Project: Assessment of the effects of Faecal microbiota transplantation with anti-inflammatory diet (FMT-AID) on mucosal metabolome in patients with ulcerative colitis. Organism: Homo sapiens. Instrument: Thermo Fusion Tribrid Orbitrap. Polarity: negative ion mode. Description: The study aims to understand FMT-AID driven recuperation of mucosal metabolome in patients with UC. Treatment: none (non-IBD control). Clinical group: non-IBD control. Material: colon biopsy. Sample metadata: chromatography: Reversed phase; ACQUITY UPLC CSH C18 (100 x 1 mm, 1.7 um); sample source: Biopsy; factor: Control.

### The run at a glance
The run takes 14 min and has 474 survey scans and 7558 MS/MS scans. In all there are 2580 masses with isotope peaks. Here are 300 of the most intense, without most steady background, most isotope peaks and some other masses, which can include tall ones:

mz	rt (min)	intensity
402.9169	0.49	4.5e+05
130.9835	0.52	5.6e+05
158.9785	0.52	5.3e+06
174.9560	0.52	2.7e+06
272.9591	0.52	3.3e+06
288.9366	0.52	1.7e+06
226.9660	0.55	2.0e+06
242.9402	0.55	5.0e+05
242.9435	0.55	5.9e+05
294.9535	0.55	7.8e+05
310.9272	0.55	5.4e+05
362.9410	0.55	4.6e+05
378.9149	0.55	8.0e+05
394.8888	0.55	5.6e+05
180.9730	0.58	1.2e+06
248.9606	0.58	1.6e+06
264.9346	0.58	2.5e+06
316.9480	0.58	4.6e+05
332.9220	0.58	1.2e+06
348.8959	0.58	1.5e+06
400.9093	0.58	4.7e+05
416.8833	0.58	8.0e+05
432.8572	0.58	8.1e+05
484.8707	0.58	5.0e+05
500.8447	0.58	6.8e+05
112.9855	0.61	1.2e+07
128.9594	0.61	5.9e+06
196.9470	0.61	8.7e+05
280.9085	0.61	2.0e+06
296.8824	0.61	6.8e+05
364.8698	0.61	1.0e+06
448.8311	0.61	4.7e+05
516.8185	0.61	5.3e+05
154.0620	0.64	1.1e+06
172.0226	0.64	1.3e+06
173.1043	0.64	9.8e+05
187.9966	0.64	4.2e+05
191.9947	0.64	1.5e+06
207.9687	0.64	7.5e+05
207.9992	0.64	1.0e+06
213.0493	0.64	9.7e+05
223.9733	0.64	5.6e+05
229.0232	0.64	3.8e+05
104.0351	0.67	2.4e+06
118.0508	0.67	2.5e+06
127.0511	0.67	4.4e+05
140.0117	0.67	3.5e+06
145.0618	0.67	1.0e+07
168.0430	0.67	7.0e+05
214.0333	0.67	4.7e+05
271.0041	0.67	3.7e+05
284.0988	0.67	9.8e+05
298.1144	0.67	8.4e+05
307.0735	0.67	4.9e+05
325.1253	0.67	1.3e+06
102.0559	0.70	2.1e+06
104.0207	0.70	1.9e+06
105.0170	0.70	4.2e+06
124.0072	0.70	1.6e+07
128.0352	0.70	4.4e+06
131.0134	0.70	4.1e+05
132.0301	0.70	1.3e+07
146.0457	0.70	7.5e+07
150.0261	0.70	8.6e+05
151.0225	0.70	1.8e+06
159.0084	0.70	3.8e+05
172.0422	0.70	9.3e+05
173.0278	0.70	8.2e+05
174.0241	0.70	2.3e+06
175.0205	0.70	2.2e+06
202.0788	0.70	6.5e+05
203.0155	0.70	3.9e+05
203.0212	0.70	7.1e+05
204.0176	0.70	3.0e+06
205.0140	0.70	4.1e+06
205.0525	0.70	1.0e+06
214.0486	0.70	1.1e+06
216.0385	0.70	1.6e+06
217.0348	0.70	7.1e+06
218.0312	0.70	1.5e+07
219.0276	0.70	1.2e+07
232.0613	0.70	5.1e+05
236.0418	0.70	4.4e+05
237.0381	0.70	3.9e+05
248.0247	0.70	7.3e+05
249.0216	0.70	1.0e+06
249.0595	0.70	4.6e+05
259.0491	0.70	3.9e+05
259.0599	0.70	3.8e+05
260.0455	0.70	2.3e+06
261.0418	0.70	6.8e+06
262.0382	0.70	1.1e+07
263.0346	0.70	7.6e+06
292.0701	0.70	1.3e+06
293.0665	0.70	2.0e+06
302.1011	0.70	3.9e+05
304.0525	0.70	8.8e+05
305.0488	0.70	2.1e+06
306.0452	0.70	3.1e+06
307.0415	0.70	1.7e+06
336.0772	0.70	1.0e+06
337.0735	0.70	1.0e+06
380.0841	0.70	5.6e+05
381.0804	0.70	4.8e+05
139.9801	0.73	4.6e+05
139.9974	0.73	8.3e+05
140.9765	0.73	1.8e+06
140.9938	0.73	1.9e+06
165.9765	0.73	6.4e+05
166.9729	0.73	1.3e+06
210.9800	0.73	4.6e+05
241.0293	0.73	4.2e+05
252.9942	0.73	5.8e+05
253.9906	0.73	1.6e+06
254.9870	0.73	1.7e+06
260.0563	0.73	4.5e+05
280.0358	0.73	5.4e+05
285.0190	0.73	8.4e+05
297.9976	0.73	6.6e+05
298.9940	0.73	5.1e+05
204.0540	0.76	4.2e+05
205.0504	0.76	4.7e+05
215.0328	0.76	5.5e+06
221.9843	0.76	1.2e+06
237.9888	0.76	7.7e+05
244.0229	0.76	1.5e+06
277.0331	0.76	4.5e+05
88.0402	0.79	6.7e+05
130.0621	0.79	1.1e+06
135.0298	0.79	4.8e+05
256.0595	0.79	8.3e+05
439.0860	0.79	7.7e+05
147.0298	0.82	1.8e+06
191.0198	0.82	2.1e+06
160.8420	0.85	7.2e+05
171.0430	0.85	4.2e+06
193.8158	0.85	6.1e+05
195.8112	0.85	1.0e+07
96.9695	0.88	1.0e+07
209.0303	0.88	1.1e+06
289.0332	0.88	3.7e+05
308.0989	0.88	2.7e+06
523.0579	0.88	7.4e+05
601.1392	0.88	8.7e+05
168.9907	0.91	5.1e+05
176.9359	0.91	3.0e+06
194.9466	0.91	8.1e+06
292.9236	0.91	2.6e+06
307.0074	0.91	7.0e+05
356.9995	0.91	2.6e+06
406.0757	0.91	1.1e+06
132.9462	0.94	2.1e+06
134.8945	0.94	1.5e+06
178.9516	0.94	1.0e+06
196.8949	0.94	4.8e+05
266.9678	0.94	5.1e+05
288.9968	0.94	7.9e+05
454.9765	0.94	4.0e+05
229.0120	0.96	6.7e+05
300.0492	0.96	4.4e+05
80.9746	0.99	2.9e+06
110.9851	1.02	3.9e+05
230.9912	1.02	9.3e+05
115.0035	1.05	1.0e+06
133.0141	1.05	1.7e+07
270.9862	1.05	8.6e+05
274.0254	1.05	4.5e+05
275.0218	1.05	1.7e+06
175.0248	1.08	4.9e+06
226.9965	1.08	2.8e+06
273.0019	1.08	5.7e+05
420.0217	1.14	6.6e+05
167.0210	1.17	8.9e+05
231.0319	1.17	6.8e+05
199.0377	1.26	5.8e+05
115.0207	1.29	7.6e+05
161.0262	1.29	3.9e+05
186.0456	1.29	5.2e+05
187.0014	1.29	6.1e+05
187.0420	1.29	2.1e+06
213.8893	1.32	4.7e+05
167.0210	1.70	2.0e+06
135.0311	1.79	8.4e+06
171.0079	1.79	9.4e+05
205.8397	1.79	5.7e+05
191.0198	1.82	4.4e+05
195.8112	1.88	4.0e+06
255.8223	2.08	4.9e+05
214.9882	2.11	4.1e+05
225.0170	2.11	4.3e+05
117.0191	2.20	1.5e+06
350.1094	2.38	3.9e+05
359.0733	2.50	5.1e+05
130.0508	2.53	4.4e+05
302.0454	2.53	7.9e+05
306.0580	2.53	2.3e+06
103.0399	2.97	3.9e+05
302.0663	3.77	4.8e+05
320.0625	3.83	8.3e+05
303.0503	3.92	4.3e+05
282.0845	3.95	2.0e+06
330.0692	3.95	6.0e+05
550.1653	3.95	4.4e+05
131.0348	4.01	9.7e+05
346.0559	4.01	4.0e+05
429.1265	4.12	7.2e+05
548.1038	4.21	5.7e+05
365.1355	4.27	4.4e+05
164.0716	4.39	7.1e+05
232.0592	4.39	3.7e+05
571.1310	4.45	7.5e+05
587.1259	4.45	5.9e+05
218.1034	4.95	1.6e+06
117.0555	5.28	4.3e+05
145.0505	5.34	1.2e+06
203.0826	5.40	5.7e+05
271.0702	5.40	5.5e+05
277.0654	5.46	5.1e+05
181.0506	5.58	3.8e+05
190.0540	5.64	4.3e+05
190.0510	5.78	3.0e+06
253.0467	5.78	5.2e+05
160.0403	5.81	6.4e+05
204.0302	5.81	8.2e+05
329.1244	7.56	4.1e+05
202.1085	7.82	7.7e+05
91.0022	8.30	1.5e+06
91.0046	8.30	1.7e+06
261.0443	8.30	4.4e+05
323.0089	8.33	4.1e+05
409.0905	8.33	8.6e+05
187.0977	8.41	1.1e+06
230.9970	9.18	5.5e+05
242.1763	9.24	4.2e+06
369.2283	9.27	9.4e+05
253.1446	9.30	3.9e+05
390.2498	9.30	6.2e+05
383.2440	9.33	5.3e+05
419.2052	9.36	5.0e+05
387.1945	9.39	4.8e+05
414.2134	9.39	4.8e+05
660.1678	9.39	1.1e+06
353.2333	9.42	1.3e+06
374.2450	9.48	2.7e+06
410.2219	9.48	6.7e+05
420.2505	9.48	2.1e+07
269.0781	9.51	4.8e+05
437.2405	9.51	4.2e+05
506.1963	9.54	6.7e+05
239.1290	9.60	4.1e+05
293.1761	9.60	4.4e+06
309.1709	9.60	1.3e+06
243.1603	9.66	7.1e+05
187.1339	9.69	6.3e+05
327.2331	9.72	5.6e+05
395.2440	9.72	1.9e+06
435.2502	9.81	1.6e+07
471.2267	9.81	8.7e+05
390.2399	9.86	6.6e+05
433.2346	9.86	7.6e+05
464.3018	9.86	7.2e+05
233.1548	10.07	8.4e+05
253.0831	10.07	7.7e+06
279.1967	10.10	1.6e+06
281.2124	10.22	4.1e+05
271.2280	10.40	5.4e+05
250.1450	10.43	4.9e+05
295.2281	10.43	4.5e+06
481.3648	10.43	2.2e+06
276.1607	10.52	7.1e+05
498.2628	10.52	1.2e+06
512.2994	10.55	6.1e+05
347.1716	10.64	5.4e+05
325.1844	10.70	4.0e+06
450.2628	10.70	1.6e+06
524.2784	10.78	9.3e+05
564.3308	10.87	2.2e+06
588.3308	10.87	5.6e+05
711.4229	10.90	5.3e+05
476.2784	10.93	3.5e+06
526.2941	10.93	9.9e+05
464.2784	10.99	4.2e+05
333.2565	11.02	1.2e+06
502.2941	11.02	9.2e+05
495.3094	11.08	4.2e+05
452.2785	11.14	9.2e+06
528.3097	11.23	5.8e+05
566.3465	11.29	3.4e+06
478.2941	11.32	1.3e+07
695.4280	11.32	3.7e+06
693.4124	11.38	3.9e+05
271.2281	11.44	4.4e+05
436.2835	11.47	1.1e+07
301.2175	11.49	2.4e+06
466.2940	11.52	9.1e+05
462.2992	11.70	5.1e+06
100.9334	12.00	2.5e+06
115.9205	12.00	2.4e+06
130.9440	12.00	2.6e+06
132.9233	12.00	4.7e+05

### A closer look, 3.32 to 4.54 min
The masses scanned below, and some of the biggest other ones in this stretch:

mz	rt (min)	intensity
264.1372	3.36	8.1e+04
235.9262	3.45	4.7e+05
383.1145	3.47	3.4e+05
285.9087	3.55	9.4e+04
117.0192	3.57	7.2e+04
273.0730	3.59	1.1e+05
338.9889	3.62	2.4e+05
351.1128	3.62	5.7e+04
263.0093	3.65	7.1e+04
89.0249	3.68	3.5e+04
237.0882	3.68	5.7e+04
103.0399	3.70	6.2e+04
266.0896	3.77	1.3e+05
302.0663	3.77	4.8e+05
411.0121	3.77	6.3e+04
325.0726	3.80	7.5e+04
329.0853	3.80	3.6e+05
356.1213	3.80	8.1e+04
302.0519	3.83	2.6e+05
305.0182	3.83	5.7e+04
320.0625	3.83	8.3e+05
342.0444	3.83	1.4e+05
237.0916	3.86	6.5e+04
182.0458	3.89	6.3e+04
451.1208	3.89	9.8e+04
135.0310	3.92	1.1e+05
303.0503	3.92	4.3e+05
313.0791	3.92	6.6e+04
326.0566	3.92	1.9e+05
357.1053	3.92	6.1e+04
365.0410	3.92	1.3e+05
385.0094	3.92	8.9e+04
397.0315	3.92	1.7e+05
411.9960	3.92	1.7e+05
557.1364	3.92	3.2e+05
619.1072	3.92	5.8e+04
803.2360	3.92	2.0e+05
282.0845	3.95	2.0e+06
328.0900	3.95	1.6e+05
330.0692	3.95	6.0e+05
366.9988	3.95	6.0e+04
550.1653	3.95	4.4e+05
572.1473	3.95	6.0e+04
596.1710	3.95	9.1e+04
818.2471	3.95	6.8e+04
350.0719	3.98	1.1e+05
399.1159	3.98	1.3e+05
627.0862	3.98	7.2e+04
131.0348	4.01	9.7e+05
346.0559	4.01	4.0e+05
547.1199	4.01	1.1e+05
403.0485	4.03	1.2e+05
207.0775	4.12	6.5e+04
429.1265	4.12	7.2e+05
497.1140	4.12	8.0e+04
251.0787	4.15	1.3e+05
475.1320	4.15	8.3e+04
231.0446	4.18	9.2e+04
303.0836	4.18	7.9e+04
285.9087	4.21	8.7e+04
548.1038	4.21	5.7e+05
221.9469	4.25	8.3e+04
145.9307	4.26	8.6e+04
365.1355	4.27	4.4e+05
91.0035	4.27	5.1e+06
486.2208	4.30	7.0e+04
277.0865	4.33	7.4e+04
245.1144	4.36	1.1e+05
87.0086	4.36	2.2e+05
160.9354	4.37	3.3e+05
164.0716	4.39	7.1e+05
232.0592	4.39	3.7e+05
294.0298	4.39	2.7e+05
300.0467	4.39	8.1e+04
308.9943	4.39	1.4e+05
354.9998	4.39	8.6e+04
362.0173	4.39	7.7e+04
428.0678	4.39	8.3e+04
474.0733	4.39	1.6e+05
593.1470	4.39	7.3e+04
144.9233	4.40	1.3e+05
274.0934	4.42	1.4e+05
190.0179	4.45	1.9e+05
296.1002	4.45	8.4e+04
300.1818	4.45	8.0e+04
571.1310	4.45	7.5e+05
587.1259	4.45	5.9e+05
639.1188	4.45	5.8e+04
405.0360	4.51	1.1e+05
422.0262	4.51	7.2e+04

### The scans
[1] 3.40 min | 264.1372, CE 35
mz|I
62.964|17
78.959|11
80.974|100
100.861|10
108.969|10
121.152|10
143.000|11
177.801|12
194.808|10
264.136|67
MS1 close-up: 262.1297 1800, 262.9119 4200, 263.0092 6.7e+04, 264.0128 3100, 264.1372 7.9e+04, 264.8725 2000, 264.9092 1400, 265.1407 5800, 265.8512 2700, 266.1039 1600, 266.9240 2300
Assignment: Likely formula C11H24NO4P ([M-H]-, ion C11H23NO4P-). (p = 0.95).
Peak assignments:
  264.136 C11H23NO4P- (precursor)
  108.969 CH2O4P-
  80.974 H2O3P-
  78.959 O3P-
Candidates for C11H24NO4P [M-H]-, with the chance of each:
  14% CCCCCCCCCCNC(=O)P(=O)(O)O (in silico)
  86% not listed

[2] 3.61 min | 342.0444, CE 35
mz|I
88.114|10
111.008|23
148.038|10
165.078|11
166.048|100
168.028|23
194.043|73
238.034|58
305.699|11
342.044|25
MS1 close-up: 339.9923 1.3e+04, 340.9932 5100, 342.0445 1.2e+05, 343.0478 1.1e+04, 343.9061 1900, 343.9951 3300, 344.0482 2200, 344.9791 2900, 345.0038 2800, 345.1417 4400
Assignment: Likely formula C11H15NO10 ([M+Na-2H]-, ion C11H13NNaO10-). (p = 0.93). Class: Carboxylic acids and derivatives. This ion alone may not settle the call.
Peak assignments:
  342.044 C11H13NNaO10- (precursor)
  238.034 C8H9NNaO6-
  194.043 C7H9NNaO4-
  168.028 C5H7NNaO4-
  166.048 C6H9NNaO3-
  148.038 C6H7NNaO2-
  111.008 C5H3O3-

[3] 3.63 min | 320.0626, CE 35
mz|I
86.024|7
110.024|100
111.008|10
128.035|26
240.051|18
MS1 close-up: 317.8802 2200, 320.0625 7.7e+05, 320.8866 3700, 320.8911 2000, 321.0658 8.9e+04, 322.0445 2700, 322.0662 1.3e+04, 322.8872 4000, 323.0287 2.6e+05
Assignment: Comes out with scan 2, and the two masses fit one molecule, C11H15NO10, as [M+Na-2H]- there and [M-H]- here. So this ion is probably C11H14NO10-.
Peak assignments:
  240.051 C10H10NO6-
  128.035 C5H6NO3-
  111.008 C5H3O3-
  110.024 C5H4NO2-
  86.024 C3H4NO2-
Candidates for C11H15NO10 [M-H]-, with the chance of each:
  47% O=C(O)CCC(NC(=O)CC(O)(CC(=O)O)C(=O)O)C(=O)O
  30% O=C(O)CCC(NC(=O)C(O)(CC(=O)O)CC(=O)O)C(=O)O
  23% not listed

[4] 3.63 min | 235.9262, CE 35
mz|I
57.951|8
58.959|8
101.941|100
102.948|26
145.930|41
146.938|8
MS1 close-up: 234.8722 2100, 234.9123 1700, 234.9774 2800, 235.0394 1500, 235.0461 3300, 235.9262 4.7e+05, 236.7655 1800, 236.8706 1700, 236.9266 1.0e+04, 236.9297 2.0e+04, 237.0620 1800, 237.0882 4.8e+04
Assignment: Likely inorganic or metal-containing ion. (p = 0.80)

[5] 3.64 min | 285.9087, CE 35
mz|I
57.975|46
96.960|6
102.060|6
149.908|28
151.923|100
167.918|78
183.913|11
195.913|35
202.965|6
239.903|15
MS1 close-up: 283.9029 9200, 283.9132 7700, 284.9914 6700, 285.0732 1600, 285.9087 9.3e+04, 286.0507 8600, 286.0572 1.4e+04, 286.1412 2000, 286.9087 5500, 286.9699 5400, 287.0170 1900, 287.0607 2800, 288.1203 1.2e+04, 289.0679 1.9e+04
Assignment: Likely inorganic or metal-containing ion. (p = 0.80)

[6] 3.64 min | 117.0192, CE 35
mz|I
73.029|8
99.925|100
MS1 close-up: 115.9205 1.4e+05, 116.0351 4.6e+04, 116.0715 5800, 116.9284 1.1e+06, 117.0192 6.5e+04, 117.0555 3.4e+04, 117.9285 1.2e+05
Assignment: The ion is C4H5O4-. Some main peaks are unassigned, so the spectrum may be mixed. The spectrum may be mixed.

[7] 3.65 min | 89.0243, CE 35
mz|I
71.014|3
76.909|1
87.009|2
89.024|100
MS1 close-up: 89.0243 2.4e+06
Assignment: The ion is C3H5O3-. Possibly formed in the source. (p = 0.92).
Peak assignments:
  89.024 C3H5O3- (precursor)
  71.014 C3H3O2-

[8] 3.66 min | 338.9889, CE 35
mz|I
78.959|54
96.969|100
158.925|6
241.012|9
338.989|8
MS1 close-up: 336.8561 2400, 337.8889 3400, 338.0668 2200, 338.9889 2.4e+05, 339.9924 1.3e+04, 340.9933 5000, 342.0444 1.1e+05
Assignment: Likely formula C6H14O12P2 ([M-H]-, ion C6H13O12P2-). (p = 0.99). Class: Organooxygen compounds.
Peak assignments:
  338.989 C6H13O12P2- (precursor)
  241.012 C6H10O8P-
  96.969 H2O4P-
  78.959 O3P-

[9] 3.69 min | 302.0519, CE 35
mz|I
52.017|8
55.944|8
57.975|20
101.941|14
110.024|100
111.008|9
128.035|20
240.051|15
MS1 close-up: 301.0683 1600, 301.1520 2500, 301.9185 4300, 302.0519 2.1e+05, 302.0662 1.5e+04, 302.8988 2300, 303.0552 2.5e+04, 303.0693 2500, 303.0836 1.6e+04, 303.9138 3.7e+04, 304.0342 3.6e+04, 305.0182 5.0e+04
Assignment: Likely formula C11H13NO9 ([M-H]-, ion C11H12NO9-). (p = 0.95). Class: Carboxylic acids and derivatives.
Peak assignments:
  240.051 C10H10NO6-
  128.035 C5H6NO3-
  111.008 C5H3O3-
  110.024 C5H4NO2-
Candidates for C11H13NO9 [M-H]-, with the chance of each:
  12% O=C(O)CCC(C(=O)O)N1C(=O)CC(O)(CC(=O)O)C1=O
  11% O=C(O)C=C(CC(=O)NC(CCC(=O)O)C(=O)O)C(=O)O (in silico)
  77% not listed

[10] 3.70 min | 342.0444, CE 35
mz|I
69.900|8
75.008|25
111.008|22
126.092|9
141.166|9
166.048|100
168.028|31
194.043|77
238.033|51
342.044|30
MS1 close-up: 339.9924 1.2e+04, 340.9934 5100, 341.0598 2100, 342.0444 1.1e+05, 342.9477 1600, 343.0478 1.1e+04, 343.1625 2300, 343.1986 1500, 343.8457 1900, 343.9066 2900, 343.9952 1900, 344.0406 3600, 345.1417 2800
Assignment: Likely formula C11H15NO10 ([M+Na-2H]-, ion C11H13NNaO10-). (p = 0.93). Class: Carboxylic acids and derivatives. This ion alone may not settle the call.
Peak assignments:
  342.044 C11H13NNaO10- (precursor)
  238.033 C8H9NNaO6-
  194.043 C7H9NNaO4-
  168.028 C5H7NNaO4-
  166.048 C6H9NNaO3-
  126.092 C7H12NO-
  111.008 C5H3O3-
  75.008 C2H3O3-

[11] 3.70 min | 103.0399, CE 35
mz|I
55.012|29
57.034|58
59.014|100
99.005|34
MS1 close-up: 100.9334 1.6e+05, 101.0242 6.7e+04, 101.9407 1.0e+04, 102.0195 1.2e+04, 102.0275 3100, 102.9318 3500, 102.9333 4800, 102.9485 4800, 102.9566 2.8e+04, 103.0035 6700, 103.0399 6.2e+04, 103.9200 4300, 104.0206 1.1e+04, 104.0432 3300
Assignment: The ion is C4H7O3-. (p = 0.92).
Peak assignments:
  59.014 C2H3O2-
  57.034 C3H5O-

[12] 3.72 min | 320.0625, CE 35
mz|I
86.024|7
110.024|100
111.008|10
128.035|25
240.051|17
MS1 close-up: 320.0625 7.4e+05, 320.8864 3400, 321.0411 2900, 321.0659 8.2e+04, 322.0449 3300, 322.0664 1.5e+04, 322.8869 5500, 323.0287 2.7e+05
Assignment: Elutes with scan 2, and the two masses fit one molecule, C11H15NO10, as [M+Na-2H]- there and [M-H]- here. That would make the ion C11H14NO10-.
Peak assignments:
  240.051 C10H10NO6-
  128.035 C5H6NO3-
  111.008 C5H3O3-
  110.024 C5H4NO2-
  86.024 C3H4NO2-
Candidates for C11H15NO10 [M-H]-, with the chance of each:
  47% O=C(O)CCC(NC(=O)CC(O)(CC(=O)O)C(=O)O)C(=O)O
  30% O=C(O)CCC(NC(=O)C(O)(CC(=O)O)CC(=O)O)C(=O)O
  23% not listed

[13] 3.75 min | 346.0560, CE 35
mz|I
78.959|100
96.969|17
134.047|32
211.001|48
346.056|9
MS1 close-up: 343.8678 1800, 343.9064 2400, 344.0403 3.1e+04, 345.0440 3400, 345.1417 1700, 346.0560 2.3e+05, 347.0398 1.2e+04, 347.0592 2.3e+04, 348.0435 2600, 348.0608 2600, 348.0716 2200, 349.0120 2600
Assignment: The ion is C10H13N5O7P-. (p = 1.00). Class: Purine nucleotides.
Peak assignments:
  346.056 C10H13N5O7P- (precursor)
  211.001 C5H8O7P-
  134.047 C5H4N5-
  96.969 H2O4P-
  78.959 O3P-

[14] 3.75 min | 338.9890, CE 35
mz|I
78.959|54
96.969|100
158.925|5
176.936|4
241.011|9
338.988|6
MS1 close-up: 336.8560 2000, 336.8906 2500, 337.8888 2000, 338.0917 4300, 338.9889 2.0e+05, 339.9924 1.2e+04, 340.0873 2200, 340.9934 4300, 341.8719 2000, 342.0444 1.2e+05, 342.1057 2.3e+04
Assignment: Likely formula C6H14O12P2 ([M-H]-, ion C6H13O12P2-). (p = 0.99). Class: Organooxygen compounds.
Peak assignments:
  338.988 C6H13O12P2- (precursor)
  241.011 C6H10O8P-
  96.969 H2O4P-
  78.959 O3P-

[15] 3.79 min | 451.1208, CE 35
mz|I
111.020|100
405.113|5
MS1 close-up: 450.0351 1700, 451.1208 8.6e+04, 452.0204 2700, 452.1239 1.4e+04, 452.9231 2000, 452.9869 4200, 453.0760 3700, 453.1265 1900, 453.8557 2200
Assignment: Likely formula C15H22N2O11 ([M+HCOO]-, ion C16H23N2O13-). (p = 0.99).
Peak assignments:
  405.113 C15H21N2O11-
  111.020 C4H3N2O2-

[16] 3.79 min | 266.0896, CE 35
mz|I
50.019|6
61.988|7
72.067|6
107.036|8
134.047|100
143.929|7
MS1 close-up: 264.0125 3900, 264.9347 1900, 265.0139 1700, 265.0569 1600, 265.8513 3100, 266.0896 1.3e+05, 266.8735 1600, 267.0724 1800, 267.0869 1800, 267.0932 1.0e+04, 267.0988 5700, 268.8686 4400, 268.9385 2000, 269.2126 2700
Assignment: Likely formula C10H13N5O4 ([M-H]-, ion C10H12N5O4-). (p = 0.88).
Peak assignments:
  134.047 C5H4N5-
  107.036 C4H3N4-
Candidates for C10H13N5O4 [M-H]-, with the chance of each:
  16% Adenosine, Nc1ncnc2c1ncn2C1OC(CO)C(O)C1O
  11% 2-(hydroxymethyl)-5-(2-imino-1H-purin-9-yl)oxolane-3,4-diol, N=c1nc2c(c[nH]1)ncn2C1OC(CO)C(O)C1O
  73% not listed

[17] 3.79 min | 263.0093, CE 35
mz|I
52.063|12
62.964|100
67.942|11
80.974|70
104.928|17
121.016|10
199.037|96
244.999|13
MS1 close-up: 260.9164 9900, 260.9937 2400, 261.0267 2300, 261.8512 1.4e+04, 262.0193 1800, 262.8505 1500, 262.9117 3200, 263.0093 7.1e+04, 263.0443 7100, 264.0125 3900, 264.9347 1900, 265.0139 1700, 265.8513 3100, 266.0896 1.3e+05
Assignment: Best ion formula, uncertain: C5H13O8P2-. (p = 0.89).
Peak assignments:
  244.999 C5H11O7P2-
  80.974 H2O3P-

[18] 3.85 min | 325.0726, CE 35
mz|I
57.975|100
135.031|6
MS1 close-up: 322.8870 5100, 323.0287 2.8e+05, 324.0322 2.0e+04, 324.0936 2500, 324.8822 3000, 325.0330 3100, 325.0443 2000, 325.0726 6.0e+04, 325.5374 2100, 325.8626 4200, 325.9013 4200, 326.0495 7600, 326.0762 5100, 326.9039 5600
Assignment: Not annotated.

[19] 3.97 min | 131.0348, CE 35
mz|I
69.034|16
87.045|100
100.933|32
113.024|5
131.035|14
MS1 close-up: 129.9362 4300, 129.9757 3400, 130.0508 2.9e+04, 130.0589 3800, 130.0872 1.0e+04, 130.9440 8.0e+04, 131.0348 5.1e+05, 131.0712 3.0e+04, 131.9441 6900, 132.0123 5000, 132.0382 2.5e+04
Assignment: The ion is C5H7O4-. (p = 1.00). Class: Fatty Acyls.
Peak assignments:
  131.035 C5H7O4- (precursor)
  113.024 C5H5O3-
  87.045 C4H7O2-
  69.034 C4H5O-

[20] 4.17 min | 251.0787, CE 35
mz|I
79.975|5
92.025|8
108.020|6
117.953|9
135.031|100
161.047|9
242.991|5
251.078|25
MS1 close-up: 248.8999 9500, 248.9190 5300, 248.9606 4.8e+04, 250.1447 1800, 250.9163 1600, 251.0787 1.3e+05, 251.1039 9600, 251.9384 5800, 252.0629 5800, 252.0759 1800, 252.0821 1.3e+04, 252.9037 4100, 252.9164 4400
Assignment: The ion is C10H11N4O4-. (p = 1.00). Class: Purine nucleosides.
Peak assignments:
  251.078 C10H11N4O4- (precursor)
  161.047 C7H5N4O-
  135.031 C5H3N4O-
  108.020 C4H2N3O-
  92.025 C4H2N3-

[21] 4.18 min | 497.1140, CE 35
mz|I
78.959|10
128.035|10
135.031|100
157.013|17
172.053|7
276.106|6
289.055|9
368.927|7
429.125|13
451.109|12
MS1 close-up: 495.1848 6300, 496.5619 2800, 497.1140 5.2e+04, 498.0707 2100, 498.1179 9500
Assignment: The ion is C17H22N4NaO12-. (p = 0.96). Class: Purine nucleosides. This ion alone may not settle the call.
Peak assignments:
  429.125 C16H21N4O10-
  135.031 C5H3N4O-
  128.035 C5H6NO3-

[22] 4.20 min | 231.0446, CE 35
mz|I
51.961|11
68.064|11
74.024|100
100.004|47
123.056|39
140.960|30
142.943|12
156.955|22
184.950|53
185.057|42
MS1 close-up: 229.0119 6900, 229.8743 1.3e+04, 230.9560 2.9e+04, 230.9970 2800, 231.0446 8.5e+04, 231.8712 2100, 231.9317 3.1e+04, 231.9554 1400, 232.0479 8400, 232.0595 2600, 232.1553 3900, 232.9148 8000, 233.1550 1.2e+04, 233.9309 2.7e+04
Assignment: Likely formula C8H12N2O4S ([M-H]-, ion C8H11N2O4S-). (p = 0.93). Class: Carboxylic acids and derivatives.
Peak assignments:
  185.057 C7H9N2O4-
  123.056 C6H7N2O-
  100.004 C3H2NO3-
  74.024 C2H4NO2-
Candidates for C8H12N2O4S [M-H]-, with the chance of each:
  47% 2-[(3-acetyl-1,3-thiazolidine-4-carbonyl)amino]acetic acid, CC(=O)N1CSCC1C(=O)NCC(=O)O
  5% O=C(O)CNC(=O)CC(=O)C1CSCN1 (in silico)
  48% not listed

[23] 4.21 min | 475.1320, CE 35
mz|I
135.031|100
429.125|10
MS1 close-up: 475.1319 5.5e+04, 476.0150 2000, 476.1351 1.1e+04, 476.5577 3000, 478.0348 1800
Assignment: The ion is C17H23N4O12-. (p = 0.99). Class: Purine nucleosides.
Peak assignments:
  429.125 C16H21N4O10-
  135.031 C5H3N4O-

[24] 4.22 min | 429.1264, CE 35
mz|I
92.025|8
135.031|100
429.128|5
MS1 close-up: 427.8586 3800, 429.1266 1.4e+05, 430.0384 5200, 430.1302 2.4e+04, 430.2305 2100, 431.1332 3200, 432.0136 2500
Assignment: Elutes with scan 23, and together they fit one molecule, C16H22N4O10, as [M+HCOO]- there and [M-H]- here. [M-H]- of C16H22N4O10; a weak lead is O=c1[nH]cnc2c1ncn2C1OC(CO)C(OC2OC(CO)C(O)C(O)C2O)C1O or something close to it. (p = 0.51).
Peak assignments:
  429.128 C16H21N4O10- (precursor)
  135.031 C5H3N4O-
  92.025 C4H2N3-
Candidates for C16H22N4O10 [M-H]-, with the chance of each:
  26% O=c1[nH]cnc2c1ncn2C1OC(CO)C(OC2OC(CO)C(O)C(O)C2O)C1O
  4% O=c1[nH]cnc2c1ncn2C1OC(CO)C(O)C1OC1OC(CO)C(O)C(O)C1O
  70% not listed

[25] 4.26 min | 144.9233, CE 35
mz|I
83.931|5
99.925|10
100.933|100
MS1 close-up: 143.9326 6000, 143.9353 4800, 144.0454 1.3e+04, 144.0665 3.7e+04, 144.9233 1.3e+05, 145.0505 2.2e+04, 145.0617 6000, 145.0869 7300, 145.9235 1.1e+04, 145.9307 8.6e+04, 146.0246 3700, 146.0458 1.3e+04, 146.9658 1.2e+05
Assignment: Likely inorganic or metal-containing ion. (p = 0.80)

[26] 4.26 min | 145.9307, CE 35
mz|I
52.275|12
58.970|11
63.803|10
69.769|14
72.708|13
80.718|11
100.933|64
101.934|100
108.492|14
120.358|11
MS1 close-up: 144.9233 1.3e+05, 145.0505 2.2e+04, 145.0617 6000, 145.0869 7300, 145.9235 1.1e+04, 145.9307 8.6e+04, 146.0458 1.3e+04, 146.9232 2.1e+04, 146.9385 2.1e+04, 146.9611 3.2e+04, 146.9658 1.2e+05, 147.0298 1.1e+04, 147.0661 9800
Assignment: Likely inorganic or metal-containing ion. A better scan would help confirm this. (p = 0.78)

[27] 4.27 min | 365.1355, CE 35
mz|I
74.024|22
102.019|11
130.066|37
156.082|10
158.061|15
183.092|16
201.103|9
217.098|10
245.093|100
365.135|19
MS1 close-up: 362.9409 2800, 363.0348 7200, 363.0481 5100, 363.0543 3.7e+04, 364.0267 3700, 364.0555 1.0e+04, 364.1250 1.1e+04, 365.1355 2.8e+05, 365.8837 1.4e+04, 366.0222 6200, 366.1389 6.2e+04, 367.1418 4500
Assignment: [M-H]- of C17H22N2O7; a weak lead is Tryptophan 2-C-mannoside, NC(Cc1c(C2OC(CO)C(O)C(O)C2O)[nH]c2ccccc12)C(=O)O or something close to it. (p = 0.67).
Peak assignments:
  365.135 C17H21N2O7- (precursor)
  245.093 C13H13N2O3-
  217.098 C12H13N2O2-
  201.103 C12H13N2O-
  183.092 C12H11N2-
  158.061 C10H8NO-
  156.082 C11H10N-
  130.066 C9H8N-
  102.019 C3H4NO3-
  74.024 C2H4NO2-
Candidates for C17H22N2O7 [M-H]-, with the chance of each:
  38% Tryptophan 2-C-mannoside, NC(Cc1c(C2OC(CO)C(O)C(O)C2O)[nH]c2ccccc12)C(=O)O
  13% O=C(O)C1Cc2c([nH]c3ccccc23)C(C(O)C(O)C(O)C(O)CO)N1
  49% not listed

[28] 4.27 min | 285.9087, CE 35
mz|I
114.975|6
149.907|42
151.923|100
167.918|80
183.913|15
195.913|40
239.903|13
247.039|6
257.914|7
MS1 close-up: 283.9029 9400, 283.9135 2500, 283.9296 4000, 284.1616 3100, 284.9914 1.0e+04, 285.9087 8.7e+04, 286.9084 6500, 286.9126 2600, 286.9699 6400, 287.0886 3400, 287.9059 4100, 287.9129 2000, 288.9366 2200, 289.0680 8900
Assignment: Likely inorganic or metal-containing ion. (p = 0.80)

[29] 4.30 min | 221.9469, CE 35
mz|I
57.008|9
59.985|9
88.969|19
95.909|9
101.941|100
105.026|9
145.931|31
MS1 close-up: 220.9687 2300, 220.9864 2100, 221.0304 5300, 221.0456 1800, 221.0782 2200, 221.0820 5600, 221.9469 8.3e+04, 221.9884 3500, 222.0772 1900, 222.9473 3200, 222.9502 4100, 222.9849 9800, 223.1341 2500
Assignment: Likely inorganic or metal-containing ion. (p = 0.80)

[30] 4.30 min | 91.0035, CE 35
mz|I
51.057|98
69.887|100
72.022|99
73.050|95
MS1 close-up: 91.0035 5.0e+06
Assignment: Likely inorganic or metal-containing ion. A better scan would help confirm this. (p = 0.78)

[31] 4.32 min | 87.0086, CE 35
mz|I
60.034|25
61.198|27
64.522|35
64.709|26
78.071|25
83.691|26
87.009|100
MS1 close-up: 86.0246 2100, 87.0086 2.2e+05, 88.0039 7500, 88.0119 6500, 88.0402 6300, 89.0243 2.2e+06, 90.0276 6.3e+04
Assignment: The ion is C3H3O3-. Possibly formed in the source. Some main peaks are unassigned, so the spectrum may be mixed.

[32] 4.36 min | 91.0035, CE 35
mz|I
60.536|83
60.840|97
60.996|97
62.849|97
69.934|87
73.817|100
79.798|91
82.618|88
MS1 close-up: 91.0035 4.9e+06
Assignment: Likely inorganic or metal-containing ion. A better scan would help confirm this. (p = 0.78)

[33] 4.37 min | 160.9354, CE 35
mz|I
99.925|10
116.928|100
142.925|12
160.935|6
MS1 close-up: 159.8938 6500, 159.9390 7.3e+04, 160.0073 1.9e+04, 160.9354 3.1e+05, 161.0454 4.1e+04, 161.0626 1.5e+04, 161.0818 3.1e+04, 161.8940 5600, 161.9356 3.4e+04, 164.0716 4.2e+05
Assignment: Likely inorganic or metal-containing ion. (p = 0.80)

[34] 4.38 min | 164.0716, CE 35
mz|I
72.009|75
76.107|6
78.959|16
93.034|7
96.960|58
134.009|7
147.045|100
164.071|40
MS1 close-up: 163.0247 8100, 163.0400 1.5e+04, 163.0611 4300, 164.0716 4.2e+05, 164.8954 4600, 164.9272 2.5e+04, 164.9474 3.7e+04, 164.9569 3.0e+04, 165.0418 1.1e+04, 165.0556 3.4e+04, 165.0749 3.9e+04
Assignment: Likely Phenylalanine, NC(Cc1ccccc1)C(=O)O (C9H11NO2, [M-H]-). (p = 0.84). Class: Carboxylic acids and derivatives.
Peak assignments:
  164.071 C9H10NO2- (precursor)
  147.045 C9H7O2-
  93.034 C6H5O-
  72.009 C2H2NO2-
Candidates for C9H11NO2 [M-H]-, with the chance of each:
  84% Phenylalanine, NC(Cc1ccccc1)C(=O)O
  16% not listed

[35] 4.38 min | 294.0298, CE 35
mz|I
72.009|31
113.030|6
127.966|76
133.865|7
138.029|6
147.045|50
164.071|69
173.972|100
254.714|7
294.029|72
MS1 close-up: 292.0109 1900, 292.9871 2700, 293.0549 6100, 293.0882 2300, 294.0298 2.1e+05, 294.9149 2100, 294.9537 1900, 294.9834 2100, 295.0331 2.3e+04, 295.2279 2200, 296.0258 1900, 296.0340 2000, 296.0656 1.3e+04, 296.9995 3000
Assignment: Formula candidates: C9H14NO6P2-, score 0.20.

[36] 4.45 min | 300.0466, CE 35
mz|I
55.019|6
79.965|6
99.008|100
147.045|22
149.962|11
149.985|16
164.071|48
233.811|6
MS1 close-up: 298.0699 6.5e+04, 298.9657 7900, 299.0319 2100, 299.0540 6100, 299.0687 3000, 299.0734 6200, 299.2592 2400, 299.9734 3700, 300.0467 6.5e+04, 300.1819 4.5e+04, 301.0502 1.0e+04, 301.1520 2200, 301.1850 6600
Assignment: Formula candidates: C13H15ClNO3S-, score 0.59. If right, neutral C13H16ClNO3S, [M-H]-. If C13H15ClNO3S-: peaks explained: 164.071 C9H10NO2-, 147.045 C9H7O2-, 99.008 C4H3O3-, 55.019 C3H3O-.

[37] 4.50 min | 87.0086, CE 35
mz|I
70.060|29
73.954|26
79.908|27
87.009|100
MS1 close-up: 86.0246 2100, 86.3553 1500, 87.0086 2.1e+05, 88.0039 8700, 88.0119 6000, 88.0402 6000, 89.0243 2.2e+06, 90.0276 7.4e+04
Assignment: The ion is C3H3O3-. Possibly formed in the source.

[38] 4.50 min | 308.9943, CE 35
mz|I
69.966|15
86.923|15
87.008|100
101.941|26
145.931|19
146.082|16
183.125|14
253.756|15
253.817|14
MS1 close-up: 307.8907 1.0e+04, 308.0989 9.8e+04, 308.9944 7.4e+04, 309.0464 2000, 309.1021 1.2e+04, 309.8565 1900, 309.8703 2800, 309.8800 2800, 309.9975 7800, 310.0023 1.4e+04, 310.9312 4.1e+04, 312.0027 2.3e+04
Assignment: Likely inorganic or metal-containing ion. A better scan would help confirm this. (p = 0.78)

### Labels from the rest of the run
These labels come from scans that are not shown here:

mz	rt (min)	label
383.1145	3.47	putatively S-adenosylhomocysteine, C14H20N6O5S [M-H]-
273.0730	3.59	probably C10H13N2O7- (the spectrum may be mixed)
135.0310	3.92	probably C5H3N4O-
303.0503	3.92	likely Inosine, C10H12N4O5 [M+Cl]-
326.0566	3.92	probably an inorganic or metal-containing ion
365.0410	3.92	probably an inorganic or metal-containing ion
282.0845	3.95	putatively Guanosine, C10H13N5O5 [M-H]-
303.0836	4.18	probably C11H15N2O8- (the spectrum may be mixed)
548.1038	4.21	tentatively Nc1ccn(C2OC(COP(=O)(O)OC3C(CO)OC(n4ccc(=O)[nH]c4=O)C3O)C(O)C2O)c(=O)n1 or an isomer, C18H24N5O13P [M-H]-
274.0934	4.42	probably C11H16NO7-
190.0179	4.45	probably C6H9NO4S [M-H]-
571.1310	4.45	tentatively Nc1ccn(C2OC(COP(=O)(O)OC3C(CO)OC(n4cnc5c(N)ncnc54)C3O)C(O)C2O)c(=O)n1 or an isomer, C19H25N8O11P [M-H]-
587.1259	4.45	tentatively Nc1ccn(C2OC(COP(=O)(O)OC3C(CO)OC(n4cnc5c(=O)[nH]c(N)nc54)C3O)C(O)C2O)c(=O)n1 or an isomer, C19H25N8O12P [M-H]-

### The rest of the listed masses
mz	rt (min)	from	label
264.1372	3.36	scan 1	probably C11H24NO4P [M-H]-
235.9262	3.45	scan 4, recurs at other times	probably an inorganic or metal-containing ion (perhaps background, or a peak's tail)
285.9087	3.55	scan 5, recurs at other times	probably an inorganic or metal-containing ion (perhaps background, or a peak's tail)
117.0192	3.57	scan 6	probably C4H5O4- (the spectrum may be mixed)
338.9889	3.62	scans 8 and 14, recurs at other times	probably C6H14O12P2 [M-H]- (perhaps background, or a peak's tail)
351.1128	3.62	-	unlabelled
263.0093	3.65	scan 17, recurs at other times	tentatively C5H13O8P2- (perhaps background, or a peak's tail)
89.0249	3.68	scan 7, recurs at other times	C3H5O3- (perhaps background, or a peak's tail)
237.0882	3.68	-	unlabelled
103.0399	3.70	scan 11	C4H7O3-
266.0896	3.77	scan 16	probably C10H13N5O4 [M-H]-
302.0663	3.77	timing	probably [M+Cl]- of the molecule that gives 266.0896 (C10H13N5O4)
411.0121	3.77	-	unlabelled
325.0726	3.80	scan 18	unlabelled
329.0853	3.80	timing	probably [M+NO3]- of the molecule that gives 266.0896 (C10H13N5O4)
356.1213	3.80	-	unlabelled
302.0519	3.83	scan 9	probably C11H13NO9 [M-H]-
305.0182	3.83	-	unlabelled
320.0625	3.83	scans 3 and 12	probably C11H15NO10 [M-H]-
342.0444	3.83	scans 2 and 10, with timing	probably [M+Na-2H]- of the molecule that gives 320.0625 (C11H15NO10)
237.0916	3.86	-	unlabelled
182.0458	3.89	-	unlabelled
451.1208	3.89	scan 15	probably C15H22N2O11 [M+HCOO]-
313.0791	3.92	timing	probably [M+HCOO]- of the molecule that gives 303.0503 (likely Inosine)
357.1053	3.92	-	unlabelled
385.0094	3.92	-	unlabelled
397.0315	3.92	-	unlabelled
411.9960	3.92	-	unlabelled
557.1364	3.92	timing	probably [2M+Na-2H]- of the molecule that gives 303.0503 (likely Inosine)
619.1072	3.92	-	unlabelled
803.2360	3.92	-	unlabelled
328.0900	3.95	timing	probably [M+HCOO]- of the molecule that gives 282.0845 (putatively Guanosine)
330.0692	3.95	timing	probably [M+NO3]- of the molecule that gives 303.0503 (likely Inosine)
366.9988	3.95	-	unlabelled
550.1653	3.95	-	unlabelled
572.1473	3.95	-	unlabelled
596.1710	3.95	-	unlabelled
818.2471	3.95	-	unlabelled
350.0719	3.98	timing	probably [M-H+HCOONa]- of the molecule that gives 282.0845 (putatively Guanosine)
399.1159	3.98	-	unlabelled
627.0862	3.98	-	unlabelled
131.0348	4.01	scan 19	C5H7O4-
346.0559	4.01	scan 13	C10H13N5O7P-
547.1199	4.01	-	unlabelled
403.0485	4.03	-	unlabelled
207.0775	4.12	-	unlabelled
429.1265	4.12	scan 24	tentatively O=c1[nH]cnc2c1ncn2C1OC(CO)C(OC2OC(CO)C(O)C(O)C2O)C1O or an isomer, C16H22N4O10 [M-H]-
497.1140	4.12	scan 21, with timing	probably [M-H+HCOONa]- of the molecule that gives 429.1265 (C16H22N4O10)
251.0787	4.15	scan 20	C10H11N4O4-
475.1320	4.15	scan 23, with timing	probably [M+HCOO]- of the molecule that gives 429.1265 (C16H22N4O10)
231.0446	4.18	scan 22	probably C8H12N2O4S [M-H]-
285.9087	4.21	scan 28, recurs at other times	probably an inorganic or metal-containing ion (perhaps background, or a peak's tail)
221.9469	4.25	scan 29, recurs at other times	probably an inorganic or metal-containing ion (perhaps background, or a peak's tail)
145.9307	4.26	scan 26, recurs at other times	probably an inorganic or metal-containing ion (perhaps background, or a peak's tail)
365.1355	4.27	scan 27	tentatively Tryptophan 2-C-mannoside or an isomer, C17H22N2O7 [M-H]-
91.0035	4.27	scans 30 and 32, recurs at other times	probably an inorganic or metal-containing ion (perhaps background, or a peak's tail)
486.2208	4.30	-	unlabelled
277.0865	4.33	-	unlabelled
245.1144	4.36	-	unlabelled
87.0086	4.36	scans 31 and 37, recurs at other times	probably C3H3O3- (the spectrum may be mixed) (perhaps background, or a peak's tail)
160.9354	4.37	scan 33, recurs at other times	probably an inorganic or metal-containing ion (perhaps background, or a peak's tail)
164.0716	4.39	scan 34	likely Phenylalanine, C9H11NO2 [M-H]-
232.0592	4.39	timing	probably [M-H+HCOONa]- of the molecule that gives 164.0716 (likely Phenylalanine)
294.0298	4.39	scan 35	unlabelled
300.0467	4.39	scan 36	unlabelled
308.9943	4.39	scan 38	probably an inorganic or metal-containing ion
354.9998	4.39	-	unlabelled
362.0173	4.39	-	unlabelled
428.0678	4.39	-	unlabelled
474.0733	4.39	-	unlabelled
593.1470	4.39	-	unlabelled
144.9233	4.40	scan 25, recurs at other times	probably an inorganic or metal-containing ion (perhaps background, or a peak's tail)
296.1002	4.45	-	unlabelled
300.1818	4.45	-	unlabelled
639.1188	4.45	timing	probably [M-H+HCOONa]- of the molecule that gives 571.1310 (C19H25N8O11P)
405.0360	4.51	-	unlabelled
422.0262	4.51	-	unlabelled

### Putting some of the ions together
- At 3.77 min, 3 masses probably come from one molecule, C10H13N5O4: 266.0896 [M-H]-, 302.0663 [M+Cl]- and 329.0853 [M+NO3]-.
- At 3.83 min, 2 masses probably come from one molecule, C11H15NO10: 320.0625 [M-H]- and 342.0444 [M+Na-2H]-.
- At 3.92 min, 4 masses probably come from one molecule, likely Inosine (C10H12N4O5): 303.0503 [M+Cl]-, 313.0791 [M+HCOO]-, 330.0692 [M+NO3]- and 557.1364 [2M+Na-2H]-.
- At 3.95 min, 3 masses probably come from one molecule, putatively Guanosine (C10H13N5O5): 282.0845 [M-H]-, 328.0900 [M+HCOO]- and 350.0719 [M-H+HCOONa]-.
- At 4.12 min, 3 masses probably come from one molecule, tentatively O=c1[nH]cnc2c1ncn2C1OC(CO)C(OC2OC(CO)C(O)C(O)C2O)C1O or an isomer (C16H22N4O10): 429.1265 [M-H]-, 475.1320 [M+HCOO]- and 497.1140 [M-H+HCOONa]-.
- At 4.39 min, 2 masses probably come from one molecule, likely Phenylalanine (C9H11NO2): 164.0716 [M-H]- and 232.0592 [M-H+HCOONa]-.
- At 4.45 min, 2 masses probably come from one molecule, tentatively Nc1ccn(C2OC(COP(=O)(O)OC3C(CO)OC(n4cnc5c(N)ncnc54)C3O)C(O)C2O)c(=O)n1 or an isomer (C19H25N8O11P): 571.1310 [M-H]- and 639.1188 [M-H+HCOONa]-.